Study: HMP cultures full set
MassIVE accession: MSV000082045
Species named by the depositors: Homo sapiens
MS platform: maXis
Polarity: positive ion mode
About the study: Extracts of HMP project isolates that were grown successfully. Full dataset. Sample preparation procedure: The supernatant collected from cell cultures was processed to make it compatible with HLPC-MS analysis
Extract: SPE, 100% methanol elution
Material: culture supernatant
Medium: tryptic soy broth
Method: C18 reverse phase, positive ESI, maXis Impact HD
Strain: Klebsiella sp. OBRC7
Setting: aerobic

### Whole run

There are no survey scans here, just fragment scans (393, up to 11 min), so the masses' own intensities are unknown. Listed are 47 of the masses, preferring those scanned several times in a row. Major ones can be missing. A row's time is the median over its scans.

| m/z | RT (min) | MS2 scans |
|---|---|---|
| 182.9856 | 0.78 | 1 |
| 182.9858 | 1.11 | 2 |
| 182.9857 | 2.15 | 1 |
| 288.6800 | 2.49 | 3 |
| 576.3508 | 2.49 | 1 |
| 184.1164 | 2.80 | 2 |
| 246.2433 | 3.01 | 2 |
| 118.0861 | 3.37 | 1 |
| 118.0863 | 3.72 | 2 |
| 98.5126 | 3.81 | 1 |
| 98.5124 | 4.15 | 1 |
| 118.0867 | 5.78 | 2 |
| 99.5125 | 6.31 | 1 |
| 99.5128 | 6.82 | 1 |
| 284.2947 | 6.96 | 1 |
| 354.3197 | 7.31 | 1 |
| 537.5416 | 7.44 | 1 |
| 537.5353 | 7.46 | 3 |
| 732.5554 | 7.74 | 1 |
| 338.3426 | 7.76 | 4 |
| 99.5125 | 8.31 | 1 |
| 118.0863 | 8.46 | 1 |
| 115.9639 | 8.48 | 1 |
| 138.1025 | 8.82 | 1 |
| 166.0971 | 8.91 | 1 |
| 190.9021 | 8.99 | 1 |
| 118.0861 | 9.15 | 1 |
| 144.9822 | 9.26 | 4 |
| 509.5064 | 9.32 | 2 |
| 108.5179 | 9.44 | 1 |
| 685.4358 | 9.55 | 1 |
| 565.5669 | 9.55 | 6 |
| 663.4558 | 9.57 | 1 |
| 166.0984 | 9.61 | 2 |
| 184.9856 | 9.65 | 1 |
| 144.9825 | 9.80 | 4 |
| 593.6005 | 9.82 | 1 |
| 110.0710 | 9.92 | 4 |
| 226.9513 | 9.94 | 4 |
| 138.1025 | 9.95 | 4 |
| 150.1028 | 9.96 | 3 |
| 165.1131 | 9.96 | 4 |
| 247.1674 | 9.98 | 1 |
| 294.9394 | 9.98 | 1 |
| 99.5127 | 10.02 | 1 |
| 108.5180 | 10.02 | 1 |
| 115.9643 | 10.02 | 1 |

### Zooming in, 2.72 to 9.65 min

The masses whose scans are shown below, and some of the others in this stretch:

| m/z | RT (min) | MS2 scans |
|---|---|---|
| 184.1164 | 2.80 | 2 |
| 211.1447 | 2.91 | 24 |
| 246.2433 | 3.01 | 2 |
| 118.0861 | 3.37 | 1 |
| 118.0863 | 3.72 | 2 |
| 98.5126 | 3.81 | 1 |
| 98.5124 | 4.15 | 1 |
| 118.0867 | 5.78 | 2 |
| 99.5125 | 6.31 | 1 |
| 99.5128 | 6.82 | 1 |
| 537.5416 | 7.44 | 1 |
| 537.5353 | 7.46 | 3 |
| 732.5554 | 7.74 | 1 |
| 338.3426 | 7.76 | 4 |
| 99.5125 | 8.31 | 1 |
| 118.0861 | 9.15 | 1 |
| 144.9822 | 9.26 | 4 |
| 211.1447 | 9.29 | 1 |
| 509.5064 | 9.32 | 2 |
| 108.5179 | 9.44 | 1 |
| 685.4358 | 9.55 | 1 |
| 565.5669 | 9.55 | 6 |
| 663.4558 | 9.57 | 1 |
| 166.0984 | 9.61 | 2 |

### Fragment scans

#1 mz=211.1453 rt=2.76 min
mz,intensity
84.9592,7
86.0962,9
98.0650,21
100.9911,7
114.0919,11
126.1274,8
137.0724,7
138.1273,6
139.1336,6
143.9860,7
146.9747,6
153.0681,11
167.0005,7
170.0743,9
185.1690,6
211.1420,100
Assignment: Ion formula C11H19N2O2+; adduct and structure open. This scan alone may not settle the call.

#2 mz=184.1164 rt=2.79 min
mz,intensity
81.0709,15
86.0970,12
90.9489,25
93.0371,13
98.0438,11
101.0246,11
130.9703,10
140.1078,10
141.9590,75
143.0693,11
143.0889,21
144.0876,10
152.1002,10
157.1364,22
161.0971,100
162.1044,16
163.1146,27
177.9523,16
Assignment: Tentative composition C10H18NS+. This scan alone may not settle the call. Some main peaks are unassigned, so the spectrum may be mixed.

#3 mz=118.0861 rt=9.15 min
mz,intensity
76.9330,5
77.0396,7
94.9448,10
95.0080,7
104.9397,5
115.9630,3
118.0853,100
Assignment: Tentative composition C5H12NO2+.

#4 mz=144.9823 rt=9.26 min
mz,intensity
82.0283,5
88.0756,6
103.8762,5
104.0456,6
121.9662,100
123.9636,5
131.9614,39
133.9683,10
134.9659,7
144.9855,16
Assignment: Likely inorganic or metal-containing ion.

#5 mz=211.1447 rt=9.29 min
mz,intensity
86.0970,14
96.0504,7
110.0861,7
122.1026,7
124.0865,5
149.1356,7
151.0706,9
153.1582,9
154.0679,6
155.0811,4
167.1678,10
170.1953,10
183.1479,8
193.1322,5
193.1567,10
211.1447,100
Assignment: C11H19N2O2+; most likely C11H18N2O2 as [M+H]+. No structure assigned.

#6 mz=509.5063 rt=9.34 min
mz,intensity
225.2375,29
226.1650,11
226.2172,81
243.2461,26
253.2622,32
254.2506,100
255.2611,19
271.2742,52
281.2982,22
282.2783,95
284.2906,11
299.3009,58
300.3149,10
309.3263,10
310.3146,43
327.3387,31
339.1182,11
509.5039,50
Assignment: Tentative composition C32H65N2O2+. This scan alone may not settle the call.

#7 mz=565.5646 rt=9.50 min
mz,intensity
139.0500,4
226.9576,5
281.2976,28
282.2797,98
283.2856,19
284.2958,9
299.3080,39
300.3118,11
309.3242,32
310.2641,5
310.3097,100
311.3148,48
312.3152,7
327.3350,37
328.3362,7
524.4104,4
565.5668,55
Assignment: Likely N-[2-(hexadecanoylamino)ethyl]octadecanamide, CCCCCCCCCCCCCCCCCC(=O)NCCNC(=O)CCCCCCCCCCCCCCC or a close isomer (C36H72N2O2, [M+H]+).
Assigned peaks: 565.5668 = precursor; 327.3350 = C20H43N2O+; 310.3097 = C20H40NO+; 309.3242 = C20H41N2+; 284.2958 = C18H38NO+; 282.2797 = C18H36NO+

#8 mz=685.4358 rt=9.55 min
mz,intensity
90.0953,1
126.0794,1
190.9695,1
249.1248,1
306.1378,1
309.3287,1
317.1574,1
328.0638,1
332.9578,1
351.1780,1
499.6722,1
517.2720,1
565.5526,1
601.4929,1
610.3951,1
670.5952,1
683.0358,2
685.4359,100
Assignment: Tentative composition C42H63NaO4P+. This scan alone may not settle the call.

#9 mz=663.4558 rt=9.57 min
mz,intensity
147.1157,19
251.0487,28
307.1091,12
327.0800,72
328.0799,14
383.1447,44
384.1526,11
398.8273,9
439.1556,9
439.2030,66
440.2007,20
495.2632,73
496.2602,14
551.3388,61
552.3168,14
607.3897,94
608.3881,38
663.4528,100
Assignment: Ion formula C42H64O4P+; adduct and structure open. This scan alone may not settle the call.

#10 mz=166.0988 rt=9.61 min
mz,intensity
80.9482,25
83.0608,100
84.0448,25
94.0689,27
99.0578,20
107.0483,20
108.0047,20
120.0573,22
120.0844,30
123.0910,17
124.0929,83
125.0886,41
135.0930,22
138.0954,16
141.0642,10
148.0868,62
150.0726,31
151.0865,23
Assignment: Neutral losses: H2O to 148.0868, C2H6O to 120.0573. Fragments with one fitting formula: 84.0448 C4H6NO+, 83.0608 C4H7N2+.

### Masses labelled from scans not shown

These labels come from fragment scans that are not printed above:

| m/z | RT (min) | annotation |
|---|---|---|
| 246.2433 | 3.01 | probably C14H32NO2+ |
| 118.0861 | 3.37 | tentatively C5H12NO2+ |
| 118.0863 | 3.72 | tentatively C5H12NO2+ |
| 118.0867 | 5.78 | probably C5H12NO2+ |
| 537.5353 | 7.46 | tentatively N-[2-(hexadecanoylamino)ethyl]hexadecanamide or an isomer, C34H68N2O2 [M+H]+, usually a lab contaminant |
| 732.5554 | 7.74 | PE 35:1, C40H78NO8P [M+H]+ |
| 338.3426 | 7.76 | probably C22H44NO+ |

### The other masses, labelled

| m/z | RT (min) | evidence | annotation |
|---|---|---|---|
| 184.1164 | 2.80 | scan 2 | tentatively C10H18NS+ (the spectrum may be mixed) |
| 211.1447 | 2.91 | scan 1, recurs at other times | probably C11H19N2O2+ (perhaps background, or a peak's tail) |
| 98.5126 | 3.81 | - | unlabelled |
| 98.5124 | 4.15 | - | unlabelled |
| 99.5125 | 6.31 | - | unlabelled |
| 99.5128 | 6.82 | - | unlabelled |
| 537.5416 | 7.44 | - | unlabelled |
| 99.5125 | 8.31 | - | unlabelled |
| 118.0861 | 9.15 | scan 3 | tentatively C5H12NO2+ |
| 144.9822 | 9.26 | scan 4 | probably an inorganic or metal-containing ion |
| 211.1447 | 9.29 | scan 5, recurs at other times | probably C11H18N2O2 [M+H]+ (perhaps background, or a peak's tail) |
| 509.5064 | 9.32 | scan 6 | tentatively C32H65N2O2+ |
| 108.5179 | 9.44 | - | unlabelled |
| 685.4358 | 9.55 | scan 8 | tentatively C42H63NaO4P+ |
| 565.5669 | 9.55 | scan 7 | likely N-[2-(hexadecanoylamino)ethyl]octadecanamide or an isomer, C36H72N2O2 [M+H]+, usually a lab contaminant |
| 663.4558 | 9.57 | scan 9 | probably C42H64O4P+ |
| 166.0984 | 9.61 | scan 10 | unlabelled |